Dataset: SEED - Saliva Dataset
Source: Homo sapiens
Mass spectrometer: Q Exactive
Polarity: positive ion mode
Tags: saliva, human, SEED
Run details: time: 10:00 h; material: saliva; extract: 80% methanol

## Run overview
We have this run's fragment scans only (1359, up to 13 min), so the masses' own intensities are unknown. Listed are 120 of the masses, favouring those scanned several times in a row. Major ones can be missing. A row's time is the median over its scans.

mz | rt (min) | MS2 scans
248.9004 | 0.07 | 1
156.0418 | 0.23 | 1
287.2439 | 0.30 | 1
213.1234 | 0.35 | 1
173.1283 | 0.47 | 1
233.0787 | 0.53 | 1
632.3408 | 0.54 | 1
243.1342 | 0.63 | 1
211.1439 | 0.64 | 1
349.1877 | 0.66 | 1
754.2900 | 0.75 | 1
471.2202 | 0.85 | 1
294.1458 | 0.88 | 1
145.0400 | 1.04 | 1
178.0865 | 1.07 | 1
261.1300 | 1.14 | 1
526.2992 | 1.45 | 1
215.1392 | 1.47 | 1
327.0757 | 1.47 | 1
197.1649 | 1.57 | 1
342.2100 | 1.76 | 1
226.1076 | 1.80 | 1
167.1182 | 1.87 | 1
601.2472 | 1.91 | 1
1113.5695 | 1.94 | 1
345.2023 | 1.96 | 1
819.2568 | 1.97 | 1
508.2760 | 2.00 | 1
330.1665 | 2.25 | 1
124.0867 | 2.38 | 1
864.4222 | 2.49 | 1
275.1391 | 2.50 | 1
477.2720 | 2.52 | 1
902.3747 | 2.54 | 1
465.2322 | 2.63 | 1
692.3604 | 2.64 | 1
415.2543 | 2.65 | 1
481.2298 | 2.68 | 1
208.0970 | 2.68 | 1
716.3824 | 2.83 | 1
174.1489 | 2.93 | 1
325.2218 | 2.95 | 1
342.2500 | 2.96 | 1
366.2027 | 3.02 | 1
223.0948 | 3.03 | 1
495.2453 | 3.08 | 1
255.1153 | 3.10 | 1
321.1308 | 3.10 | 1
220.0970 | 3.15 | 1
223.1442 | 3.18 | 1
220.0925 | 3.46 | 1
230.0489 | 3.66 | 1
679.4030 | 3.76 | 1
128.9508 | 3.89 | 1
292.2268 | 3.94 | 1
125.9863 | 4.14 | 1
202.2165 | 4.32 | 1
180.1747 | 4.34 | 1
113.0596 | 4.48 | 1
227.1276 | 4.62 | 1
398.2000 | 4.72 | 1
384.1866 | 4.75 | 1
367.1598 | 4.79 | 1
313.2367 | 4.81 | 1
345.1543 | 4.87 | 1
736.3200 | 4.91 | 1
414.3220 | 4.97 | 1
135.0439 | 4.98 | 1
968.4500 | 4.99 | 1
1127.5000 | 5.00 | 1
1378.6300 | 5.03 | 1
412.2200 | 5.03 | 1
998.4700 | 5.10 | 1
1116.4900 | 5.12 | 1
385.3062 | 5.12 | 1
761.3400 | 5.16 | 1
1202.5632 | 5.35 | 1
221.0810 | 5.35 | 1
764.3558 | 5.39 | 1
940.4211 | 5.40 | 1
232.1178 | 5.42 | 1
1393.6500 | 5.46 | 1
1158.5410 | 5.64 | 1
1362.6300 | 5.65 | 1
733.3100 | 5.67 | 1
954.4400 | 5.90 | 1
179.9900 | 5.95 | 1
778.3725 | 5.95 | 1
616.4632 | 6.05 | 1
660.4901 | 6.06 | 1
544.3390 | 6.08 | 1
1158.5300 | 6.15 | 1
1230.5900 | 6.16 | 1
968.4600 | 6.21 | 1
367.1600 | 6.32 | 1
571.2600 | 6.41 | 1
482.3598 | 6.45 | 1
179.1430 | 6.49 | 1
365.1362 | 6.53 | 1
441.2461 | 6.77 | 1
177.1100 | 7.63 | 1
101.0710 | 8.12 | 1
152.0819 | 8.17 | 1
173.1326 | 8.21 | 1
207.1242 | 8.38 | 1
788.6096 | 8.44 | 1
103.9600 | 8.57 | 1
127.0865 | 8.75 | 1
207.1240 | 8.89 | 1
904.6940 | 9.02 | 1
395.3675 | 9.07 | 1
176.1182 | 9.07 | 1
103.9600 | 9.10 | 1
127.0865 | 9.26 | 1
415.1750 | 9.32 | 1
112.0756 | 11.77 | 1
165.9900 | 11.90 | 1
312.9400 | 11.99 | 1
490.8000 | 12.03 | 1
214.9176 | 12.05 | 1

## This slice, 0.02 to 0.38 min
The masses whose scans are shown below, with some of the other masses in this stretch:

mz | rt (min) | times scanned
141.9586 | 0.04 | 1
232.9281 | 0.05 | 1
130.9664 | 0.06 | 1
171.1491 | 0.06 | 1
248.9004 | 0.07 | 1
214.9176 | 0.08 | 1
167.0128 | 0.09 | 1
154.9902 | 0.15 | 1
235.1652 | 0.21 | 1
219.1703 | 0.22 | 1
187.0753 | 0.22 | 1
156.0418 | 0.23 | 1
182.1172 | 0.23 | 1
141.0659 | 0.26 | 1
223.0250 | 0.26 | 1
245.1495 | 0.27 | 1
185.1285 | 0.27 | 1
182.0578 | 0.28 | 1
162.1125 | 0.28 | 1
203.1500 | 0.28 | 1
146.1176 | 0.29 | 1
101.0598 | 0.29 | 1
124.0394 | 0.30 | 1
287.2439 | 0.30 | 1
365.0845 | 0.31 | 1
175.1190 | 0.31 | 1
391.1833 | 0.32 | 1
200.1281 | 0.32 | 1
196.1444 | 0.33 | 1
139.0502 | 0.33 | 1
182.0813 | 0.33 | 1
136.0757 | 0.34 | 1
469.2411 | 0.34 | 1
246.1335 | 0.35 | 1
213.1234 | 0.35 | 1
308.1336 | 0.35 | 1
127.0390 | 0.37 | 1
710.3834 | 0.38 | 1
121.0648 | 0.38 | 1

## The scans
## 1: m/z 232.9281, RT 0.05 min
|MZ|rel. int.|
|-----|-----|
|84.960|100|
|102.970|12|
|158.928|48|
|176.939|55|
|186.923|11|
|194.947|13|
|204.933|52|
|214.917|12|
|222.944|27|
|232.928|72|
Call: Reads as inorganic or metal-containing ion.

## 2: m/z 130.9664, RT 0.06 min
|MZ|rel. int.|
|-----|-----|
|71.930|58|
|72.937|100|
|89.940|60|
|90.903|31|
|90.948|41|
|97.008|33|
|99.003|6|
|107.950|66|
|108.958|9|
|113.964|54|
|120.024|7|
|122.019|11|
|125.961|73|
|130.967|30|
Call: Reads as iron adduct ion (FeC2H5NO2+).

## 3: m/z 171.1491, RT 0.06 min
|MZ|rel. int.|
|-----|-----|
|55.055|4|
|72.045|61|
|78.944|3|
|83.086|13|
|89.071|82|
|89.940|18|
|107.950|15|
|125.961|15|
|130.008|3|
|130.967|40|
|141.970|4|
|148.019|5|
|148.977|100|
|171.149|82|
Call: Best ion formula, uncertain: C9H19N2O+.

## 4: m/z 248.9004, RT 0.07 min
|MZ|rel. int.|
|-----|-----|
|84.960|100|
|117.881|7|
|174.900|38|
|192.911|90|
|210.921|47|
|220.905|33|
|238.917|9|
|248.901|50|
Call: Reads as inorganic or metal-containing ion.

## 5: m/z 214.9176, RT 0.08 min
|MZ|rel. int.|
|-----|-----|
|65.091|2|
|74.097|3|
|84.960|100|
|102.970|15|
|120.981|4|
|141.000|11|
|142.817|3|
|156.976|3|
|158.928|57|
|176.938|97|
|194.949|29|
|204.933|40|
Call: Reads as inorganic or metal-containing ion.

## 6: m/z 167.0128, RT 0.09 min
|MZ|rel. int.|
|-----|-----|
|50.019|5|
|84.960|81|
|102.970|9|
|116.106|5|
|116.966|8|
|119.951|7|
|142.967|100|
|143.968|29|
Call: Reads as inorganic or metal-containing ion.

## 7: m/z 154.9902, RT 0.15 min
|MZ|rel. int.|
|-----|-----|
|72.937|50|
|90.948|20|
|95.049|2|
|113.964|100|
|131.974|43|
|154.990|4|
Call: Reads as inorganic or metal-containing ion.

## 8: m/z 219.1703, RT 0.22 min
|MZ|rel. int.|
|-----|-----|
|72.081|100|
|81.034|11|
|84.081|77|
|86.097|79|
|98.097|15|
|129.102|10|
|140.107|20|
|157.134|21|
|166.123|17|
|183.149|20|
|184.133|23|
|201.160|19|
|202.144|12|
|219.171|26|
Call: Composition C10H23N2O3+; not identified further.
Annotated peaks:
- 219.171 C10H23N2O3+ precursor
- 202.144 C10H20NO3+
- 201.160 C10H21N2O2+
- 184.133 C10H18NO2+
- 183.149 C10H19N2O+
- 166.123 C10H16NO+
- 157.134 C8H17N2O+
- 140.107 C8H14NO+
- 129.102 C6H13N2O+
- 98.097 C6H12N+
- 86.097 C5H12N+
- 84.081 C5H10N+
- 81.034 C5H5O+
- 72.081 C4H10N+

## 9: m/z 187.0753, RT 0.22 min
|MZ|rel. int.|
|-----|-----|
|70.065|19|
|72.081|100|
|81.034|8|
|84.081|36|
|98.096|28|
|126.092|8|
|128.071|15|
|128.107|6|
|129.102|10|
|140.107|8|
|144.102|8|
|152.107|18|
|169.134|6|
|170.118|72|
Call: Fragments with one fitting formula: 152.107 C9H14NO+, 140.107 C8H14NO+, 126.092 C7H12NO+, 98.096 C6H12N+, 84.081 C5H10N+, 81.034 C5H5O+, 72.081 C4H10N+, 70.065 C4H8N+. Commonly read as 84.081 (lysine or pipecolate immonium), 70.065 (proline immonium), though other structures fit.

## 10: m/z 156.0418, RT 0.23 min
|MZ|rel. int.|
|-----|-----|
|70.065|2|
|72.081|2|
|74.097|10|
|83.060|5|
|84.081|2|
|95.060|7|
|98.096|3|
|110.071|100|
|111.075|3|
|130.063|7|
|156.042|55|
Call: Reads as inorganic or metal-containing ion. A better scan would help confirm this.

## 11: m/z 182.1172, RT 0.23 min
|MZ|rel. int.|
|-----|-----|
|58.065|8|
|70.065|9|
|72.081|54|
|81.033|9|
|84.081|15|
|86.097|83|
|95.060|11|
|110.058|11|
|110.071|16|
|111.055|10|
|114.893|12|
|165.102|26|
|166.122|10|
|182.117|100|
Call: Composition C10H16NO2+; not identified further. May be an in-source fragment.
Annotated peaks:
- 182.117 C10H16NO2+ precursor
- 86.097 C5H12N+
- 84.081 C5H10N+
- 81.033 C5H5O+
- 72.081 C4H10N+
- 70.065 C4H8N+
- 58.065 C3H8N+

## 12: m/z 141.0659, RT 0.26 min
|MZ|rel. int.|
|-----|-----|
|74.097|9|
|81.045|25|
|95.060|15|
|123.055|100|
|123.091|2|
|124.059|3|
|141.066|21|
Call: Tentatively imidazole propionate, O=C(O)CCc1c[nH]cn1 (C6H8N2O2, [M+H]+). Likely class: Azoles.
Candidates for C6H8N2O2 [M+H]+, with the chance of each:
- 0.53 imidazole propionate, O=C(O)CCc1c[nH]cn1
- 0.05 2-(1,2-dihydropyrazin-2-yl)acetic acid, O=C(O)CC1C=NC=CN1
- 0.42 none of these
Annotated peaks:
- 141.066 C6H9N2O2+ precursor
- 123.055 C6H7N2O+
- 95.060 C5H7N2+
- 81.045 C4H5N2+

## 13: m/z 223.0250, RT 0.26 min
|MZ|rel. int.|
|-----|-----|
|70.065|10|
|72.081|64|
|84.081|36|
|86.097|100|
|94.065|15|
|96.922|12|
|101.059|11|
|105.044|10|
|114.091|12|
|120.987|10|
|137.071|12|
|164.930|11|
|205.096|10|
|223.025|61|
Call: Fragments with one fitting formula: 105.044 C6H5N2+.

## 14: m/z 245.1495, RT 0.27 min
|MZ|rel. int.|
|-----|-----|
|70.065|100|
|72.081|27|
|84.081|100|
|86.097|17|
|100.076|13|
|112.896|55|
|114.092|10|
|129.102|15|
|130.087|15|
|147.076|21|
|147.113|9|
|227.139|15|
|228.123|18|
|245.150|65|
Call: Likely formula C11H20N2O4 ([M+H]+, ion C11H21N2O4+).
Annotated peaks:
- 245.150 C11H21N2O4+ precursor
- 228.123 C11H18NO4+
- 227.139 C11H19N2O3+
- 147.113 C6H15N2O2+
- 147.076 C5H11N2O3+
- 130.087 C6H12NO2+
- 129.102 C6H13N2O+
- 114.092 C6H12NO+
- 100.076 C5H10NO+
- 86.097 C5H12N+
- 84.081 C5H10N+
- 72.081 C4H10N+
- 70.065 C4H8N+

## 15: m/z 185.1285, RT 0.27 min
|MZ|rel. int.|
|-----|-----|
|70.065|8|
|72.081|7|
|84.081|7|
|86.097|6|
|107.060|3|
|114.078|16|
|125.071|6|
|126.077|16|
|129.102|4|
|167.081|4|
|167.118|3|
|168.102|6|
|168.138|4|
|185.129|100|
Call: Best ion formula, uncertain: C9H17N2O2+.
Annotated peaks:
- 185.129 C9H17N2O2+ precursor
- 168.102 C9H14NO2+
- 167.118 C9H15N2O+
- 129.102 C6H13N2O+
- 125.071 C6H9N2O+
- 107.060 C6H7N2+
- 86.097 C5H12N+
- 84.081 C5H10N+
- 72.081 C4H10N+
- 70.065 C4H8N+

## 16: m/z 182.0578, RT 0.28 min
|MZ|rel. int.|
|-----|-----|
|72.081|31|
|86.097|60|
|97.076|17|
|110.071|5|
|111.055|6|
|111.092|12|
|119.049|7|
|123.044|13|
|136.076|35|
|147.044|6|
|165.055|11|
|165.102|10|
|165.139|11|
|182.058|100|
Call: Best ion formula, uncertain: C7H13KNO2+. Another ion of the same compound would help confirm this.
Annotated peaks:
- 182.058 C7H13KNO2+ precursor
- 86.097 C5H12N+
- 72.081 C4H10N+

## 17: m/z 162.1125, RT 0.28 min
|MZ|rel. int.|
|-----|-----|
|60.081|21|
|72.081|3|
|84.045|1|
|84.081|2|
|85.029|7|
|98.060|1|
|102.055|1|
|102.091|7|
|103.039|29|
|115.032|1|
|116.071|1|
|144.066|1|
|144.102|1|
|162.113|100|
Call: Composition C7H16NO3+; not identified further.
Annotated peaks:
- 162.113 C7H16NO3+ precursor
- 144.102 C7H14NO2+
- 103.039 C4H7O3+
- 102.091 C5H12NO+
- 85.029 C4H5O2+
- 84.081 C5H10N+
- 72.081 C4H10N+
- 60.081 C3H10N+

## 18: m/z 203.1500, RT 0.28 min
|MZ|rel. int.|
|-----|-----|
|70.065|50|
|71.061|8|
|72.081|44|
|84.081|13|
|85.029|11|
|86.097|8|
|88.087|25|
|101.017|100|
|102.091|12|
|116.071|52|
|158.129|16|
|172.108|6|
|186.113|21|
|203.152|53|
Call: Likely formula C8H18N4O2 ([M+H]+, ion C8H19N4O2+). Likely class: Carboxylic acids and derivatives.
Candidates for C8H18N4O2 [M+H]+, with the chance of each:
- 0.28 Symmetric dimethylarginine, CN=C(NC)NCCCC(N)C(=O)O
- 0.72 none of these
Annotated peaks:
- 203.152 C8H19N4O2+ precursor
- 172.108 C7H14N3O2+
- 158.129 C7H16N3O+
- 116.071 C5H10NO2+
- 102.091 C5H12NO+
- 88.087 C3H10N3+
- 86.097 C5H12N+
- 85.029 C4H5O2+
- 84.081 C5H10N+
- 72.081 C4H10N+
- 71.061 C3H7N2+
- 70.065 C4H8N+

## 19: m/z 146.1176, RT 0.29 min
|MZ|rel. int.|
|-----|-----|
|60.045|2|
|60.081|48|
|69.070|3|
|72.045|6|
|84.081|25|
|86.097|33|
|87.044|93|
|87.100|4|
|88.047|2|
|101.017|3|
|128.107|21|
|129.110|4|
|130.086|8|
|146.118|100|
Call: Composition C7H16NO2+; not identified further.
Annotated peaks:
- 146.118 C7H16NO2+ precursor
- 130.086 C6H12NO2+
- 128.107 C7H14NO+
- 87.044 C4H7O2+
- 86.097 C5H12N+
- 84.081 C5H10N+
- 72.045 C3H6NO+
- 60.081 C3H10N+

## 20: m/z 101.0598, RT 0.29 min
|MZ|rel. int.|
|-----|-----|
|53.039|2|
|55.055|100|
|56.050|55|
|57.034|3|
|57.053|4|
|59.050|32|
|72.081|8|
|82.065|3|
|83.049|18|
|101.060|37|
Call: Likely formula C5H8O2 ([M+H]+, ion C5H9O2+).
Candidates for C5H8O2 [M+H]+, with the chance of each:
- 0.49 5-valerolactone, O=C1CCCCO1
- 0.05 4-pentenoic acid, C=CCCC(=O)O
- 0.05 Gamma-Valerolactone, CC1CCC(=O)O1
- 0.03 Glutaraldehyde, O=CCCCC=O
- 0.38 none of these
Annotated peaks:
- 101.060 C5H9O2+ precursor
- 83.049 C5H7O+
- 59.050 C3H7O+
- 55.055 C4H7+

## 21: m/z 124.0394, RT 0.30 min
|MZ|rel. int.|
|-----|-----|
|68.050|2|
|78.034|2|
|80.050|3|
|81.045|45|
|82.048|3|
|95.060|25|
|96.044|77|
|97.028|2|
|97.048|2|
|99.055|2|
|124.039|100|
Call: Likely formula C6H5NO2 ([M+H]+, ion C6H6NO2+).
Candidates for C6H5NO2 [M+H]+, with the chance of each:
- 0.06 5-iminocyclohex-3-ene-1,2-dione, N=C1C=CC(=O)C(=O)C1
- 0.06 6-iminocyclohex-3-ene-1,2-dione, N=C1CC=CC(=O)C1=O
- 0.88 none of these
Annotated peaks:
- 124.039 C6H6NO2+ precursor
- 96.044 C5H6NO+

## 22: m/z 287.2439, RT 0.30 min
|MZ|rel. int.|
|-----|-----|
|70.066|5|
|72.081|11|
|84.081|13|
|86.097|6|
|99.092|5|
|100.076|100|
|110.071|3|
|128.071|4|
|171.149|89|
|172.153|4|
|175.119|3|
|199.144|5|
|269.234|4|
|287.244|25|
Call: Likely N1,N12-Diacetylspermine, CC(=O)NCCCNCCCCNCCCNC(C)=O (C14H30N4O2, [M+H]+).
Candidates for C14H30N4O2 [M+H]+, with the chance of each:
- 0.72 N1,N12-Diacetylspermine, CC(=O)NCCCNCCCCNCCCNC(C)=O
- 0.28 none of these
Annotated peaks:
- 287.244 C14H31N4O2+ precursor
- 199.144 C10H19N2O2+
- 171.149 C9H19N2O+ from *CCCCNCCCNC(C)=O
- 128.071 C6H10NO2+
- 100.076 C5H10NO+ from *CCCNC(C)=O
- 99.092 C5H11N2+
- 86.097 C5H12N+
- 84.081 C5H10N+
- 72.081 C4H10N+
- 70.066 C4H8N+

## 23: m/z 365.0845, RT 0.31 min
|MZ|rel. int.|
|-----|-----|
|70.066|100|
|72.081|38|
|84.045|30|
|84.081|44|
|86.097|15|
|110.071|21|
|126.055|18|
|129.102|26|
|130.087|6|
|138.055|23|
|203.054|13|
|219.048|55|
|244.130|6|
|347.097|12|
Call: Fragments with one fitting formula: 138.055 C7H8NO2+, 130.087 C6H12NO2+, 129.102 C6H13N2O+, 126.055 C6H8NO2+, 110.071 C5H8N3+, 86.097 C5H12N+, 84.081 C5H10N+, 84.045 C4H6NO+, 72.081 C4H10N+, 70.066 C4H8N+. Commonly read as 110.071 (histidine immonium), 84.081 (lysine or pipecolate immonium), 84.045 (glutamate or glutamine fragment), though other structures fit.

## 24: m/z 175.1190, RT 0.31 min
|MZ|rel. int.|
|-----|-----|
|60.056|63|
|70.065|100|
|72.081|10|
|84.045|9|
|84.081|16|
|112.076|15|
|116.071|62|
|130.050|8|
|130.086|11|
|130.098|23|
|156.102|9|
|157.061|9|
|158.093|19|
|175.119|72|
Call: Level 3: C6H14N4O2 | [M+H]+ | Arginine or isomer | N=C(N)NCCCC(N)C(=O)O.
Annotated peaks:
- 175.119 C6H15N4O2+ precursor
- 158.093 C6H12N3O2+
- 130.098 C5H12N3O+
- 116.071 C5H10NO2+
- 72.081 C4H10N+
- 70.065 C4H8N+

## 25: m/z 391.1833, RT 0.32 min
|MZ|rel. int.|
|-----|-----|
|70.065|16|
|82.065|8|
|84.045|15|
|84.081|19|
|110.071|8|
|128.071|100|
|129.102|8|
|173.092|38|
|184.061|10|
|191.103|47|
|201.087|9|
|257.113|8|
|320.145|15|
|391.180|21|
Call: Tentatively alanyl-gamma-glutamyl-meso-diaminopimelic acid, CC(N)C(=O)NC(CCC(=O)NC(CCCC(N)C(=O)O)C(=O)O)C(=O)O or a related isomer (C15H26N4O8, [M+H]+). Likely class: Carboxylic acids and derivatives.
Annotated peaks:
- 391.180 C15H27N4O8+ precursor
- 320.145 C12H22N3O7+
- 257.113 C11H17N2O5+
- 201.087 C8H13N2O4+
- 191.103 C7H15N2O4+
- 184.061 C8H10NO4+
- 173.092 C7H13N2O3+
- 129.102 C6H13N2O+
- 128.071 C6H10NO2+
- 110.071 C5H8N3+
- 84.081 C5H10N+
- 84.045 C4H6NO+
- 82.065 C5H8N+
- 70.065 C4H8N+

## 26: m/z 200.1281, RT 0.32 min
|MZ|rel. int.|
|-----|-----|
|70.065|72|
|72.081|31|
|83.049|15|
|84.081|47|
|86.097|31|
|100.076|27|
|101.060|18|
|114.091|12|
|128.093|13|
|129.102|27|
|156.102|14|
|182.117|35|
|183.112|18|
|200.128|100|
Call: Composition C10H18NO3+; not identified further.
Annotated peaks:
- 200.128 C10H18NO3+ precursor
- 182.117 C10H16NO2+
- 156.102 C8H14NO2+
- 114.091 C6H12NO+
- 101.060 C5H9O2+
- 100.076 C5H10NO+
- 86.097 C5H12N+
- 84.081 C5H10N+
- 83.049 C5H7O+
- 72.081 C4H10N+
- 70.065 C4H8N+

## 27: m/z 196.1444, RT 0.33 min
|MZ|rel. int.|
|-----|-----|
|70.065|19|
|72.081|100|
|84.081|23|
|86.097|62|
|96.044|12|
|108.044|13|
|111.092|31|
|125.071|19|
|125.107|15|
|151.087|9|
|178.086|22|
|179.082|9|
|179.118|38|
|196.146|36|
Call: Composition C10H18N3O+; not identified further.
Annotated peaks:
- 196.146 C10H18N3O+ precursor
- 179.118 C10H15N2O+
- 151.087 C8H11N2O+
- 125.107 C7H13N2+
- 125.071 C6H9N2O+
- 111.092 C6H11N2+
- 108.044 C6H6NO+
- 96.044 C5H6NO+
- 86.097 C5H12N+
- 84.081 C5H10N+
- 72.081 C4H10N+
- 70.065 C4H8N+

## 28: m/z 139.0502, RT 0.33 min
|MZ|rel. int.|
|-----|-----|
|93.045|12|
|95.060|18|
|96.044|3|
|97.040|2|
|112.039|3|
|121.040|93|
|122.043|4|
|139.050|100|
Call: Putatively Urocanic acid (C6H6N2O2, [M+H]+): C(=O)(O)C=Cc1c[nH]cn1 No standard was run, so an isomer is possible.
Annotated peaks:
- 139.050 C6H7N2O2+ precursor
- 121.040 C6H5N2O+
- 97.040 C4H5N2O+
- 95.060 C5H7N2+
- 93.045 C5H5N2+

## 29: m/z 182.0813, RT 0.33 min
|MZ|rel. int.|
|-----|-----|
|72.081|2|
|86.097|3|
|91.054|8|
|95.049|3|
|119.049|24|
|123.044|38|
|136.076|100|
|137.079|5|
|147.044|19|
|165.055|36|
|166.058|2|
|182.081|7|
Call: Level 2: Tyrosine | C9H11NO3 | [M+H]+ | c1cc(O)ccc1CC(N)C(=O)O Isomers are not excluded.
Annotated peaks:
- 182.081 C9H12NO3+ precursor
- 165.055 C9H9O3+
- 147.044 C9H7O2+
- 136.076 C8H10NO+
- 123.044 C7H7O2+
- 119.049 C8H7O+
- 95.049 C6H7O+
- 91.054 C7H7+

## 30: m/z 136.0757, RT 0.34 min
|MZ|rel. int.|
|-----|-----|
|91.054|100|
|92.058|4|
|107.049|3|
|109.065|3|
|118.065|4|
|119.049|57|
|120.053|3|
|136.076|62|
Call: Composition C8H10NO+; not identified further. May be an in-source fragment.
Annotated peaks:
- 136.076 C8H10NO+ precursor
- 119.049 C8H7O+
- 91.054 C7H7+

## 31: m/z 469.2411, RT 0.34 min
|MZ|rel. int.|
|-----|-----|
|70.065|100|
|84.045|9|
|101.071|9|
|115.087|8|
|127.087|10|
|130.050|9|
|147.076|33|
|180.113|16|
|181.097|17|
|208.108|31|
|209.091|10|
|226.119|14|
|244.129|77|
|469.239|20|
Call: Likely formula C20H32N6O7 ([M+H]+, ion C20H33N6O7+).
Candidates for C20H32N6O7 [M+H]+, with the chance of each:
- 0.22 NC(=O)CCC(N)C(=O)N1CCCC1C(=O)N1CCCC1C(=O)NC(CCC(N)=O)C(=O)O (in silico)
- 0.78 none of these
Annotated peaks:
- 469.239 C20H33N6O7+ precursor
- 244.129 C10H18N3O4+
- 226.119 C10H16N3O3+
- 209.091 C10H13N2O3+
- 208.108 C10H14N3O2+
- 181.097 C9H13N2O2+
- 180.113 C9H14N3O+
- 147.076 C5H11N2O3+
- 130.050 C5H8NO3+
- 127.087 C6H11N2O+
- 115.087 C5H11N2O+
- 101.071 C4H9N2O+
- 84.045 C4H6NO+
- 70.065 C4H8N+

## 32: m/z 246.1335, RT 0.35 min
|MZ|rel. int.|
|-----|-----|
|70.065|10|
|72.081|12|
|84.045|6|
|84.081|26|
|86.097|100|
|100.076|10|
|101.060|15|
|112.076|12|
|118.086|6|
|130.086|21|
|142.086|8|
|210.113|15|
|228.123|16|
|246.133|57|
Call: Likely formula C11H19NO5 ([M+H]+, ion C11H20NO5+).
Annotated peaks:
- 246.133 C11H20NO5+ precursor
- 228.123 C11H18NO4+
- 210.113 C11H16NO3+
- 142.086 C7H12NO2+
- 130.086 C6H12NO2+
- 118.086 C5H12NO2+
- 112.076 C6H10NO+
- 101.060 C5H9O2+
- 100.076 C5H10NO+
- 86.097 C5H12N+
- 84.081 C5H10N+
- 84.045 C4H6NO+
- 72.081 C4H10N+
- 70.065 C4H8N+

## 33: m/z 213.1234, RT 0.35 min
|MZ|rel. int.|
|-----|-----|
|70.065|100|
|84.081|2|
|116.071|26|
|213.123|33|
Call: Likely Pro-Pro, O=C(O)C1CCCN1C(=O)C1CCCN1 or a close isomer (C10H16N2O3, [M+H]+).
Annotated peaks:
- 213.123 C10H17N2O3+ precursor
- 116.071 C5H10NO2+
- 70.065 C4H8N+

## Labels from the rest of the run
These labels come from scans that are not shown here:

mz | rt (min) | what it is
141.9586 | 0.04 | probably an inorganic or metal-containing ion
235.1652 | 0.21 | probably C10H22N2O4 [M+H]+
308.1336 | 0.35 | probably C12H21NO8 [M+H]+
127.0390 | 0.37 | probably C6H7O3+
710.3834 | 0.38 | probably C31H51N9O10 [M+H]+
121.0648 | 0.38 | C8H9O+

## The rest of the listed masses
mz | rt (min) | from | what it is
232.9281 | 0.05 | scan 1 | probably an inorganic or metal-containing ion
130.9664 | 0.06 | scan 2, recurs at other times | probably an iron adduct ion (perhaps background, or a peak's tail)
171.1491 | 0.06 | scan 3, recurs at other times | tentatively C9H19N2O+ (perhaps background, or a peak's tail)
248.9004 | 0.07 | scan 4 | probably an inorganic or metal-containing ion
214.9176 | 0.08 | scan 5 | probably an inorganic or metal-containing ion
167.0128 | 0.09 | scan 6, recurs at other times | probably an inorganic or metal-containing ion (perhaps background, or a peak's tail)
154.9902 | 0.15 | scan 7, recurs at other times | probably an inorganic or metal-containing ion (perhaps background, or a peak's tail)
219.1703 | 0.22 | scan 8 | C10H23N2O3+
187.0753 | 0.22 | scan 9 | no label
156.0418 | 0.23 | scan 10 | probably an inorganic or metal-containing ion
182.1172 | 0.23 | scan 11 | C10H16NO2+
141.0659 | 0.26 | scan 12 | tentatively imidazole propionate, C6H8N2O2 [M+H]+
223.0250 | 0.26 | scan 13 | no label
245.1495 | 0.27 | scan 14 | probably C11H20N2O4 [M+H]+
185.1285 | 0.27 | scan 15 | tentatively C9H17N2O2+
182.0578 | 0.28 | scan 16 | tentatively C7H13KNO2+
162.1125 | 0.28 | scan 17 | C7H16NO3+
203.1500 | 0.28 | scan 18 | probably C8H18N4O2 [M+H]+
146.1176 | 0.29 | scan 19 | C7H16NO2+
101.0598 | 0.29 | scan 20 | probably C5H8O2 [M+H]+
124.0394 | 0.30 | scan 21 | probably C6H5NO2 [M+H]+
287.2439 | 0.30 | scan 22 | likely N1,N12-Diacetylspermine, C14H30N4O2 [M+H]+
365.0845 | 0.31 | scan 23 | no label
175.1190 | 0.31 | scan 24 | tentatively Arginine or an isomer, C6H14N4O2 [M+H]+
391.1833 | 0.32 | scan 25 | tentatively alanyl-gamma-glutamyl-meso-diaminopimelic acid or an isomer, C15H26N4O8 [M+H]+
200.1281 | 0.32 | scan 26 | C10H18NO3+
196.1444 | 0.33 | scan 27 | C10H18N3O+
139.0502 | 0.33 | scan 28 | putatively Urocanic acid, C6H6N2O2 [M+H]+
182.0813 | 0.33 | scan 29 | putatively Tyrosine, C9H11NO3 [M+H]+
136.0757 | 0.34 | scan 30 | C8H10NO+
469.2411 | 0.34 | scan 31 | probably C20H32N6O7 [M+H]+
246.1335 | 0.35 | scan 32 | probably C11H19NO5 [M+H]+
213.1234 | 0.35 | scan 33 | likely Pro-Pro or an isomer, C10H16N2O3 [M+H]+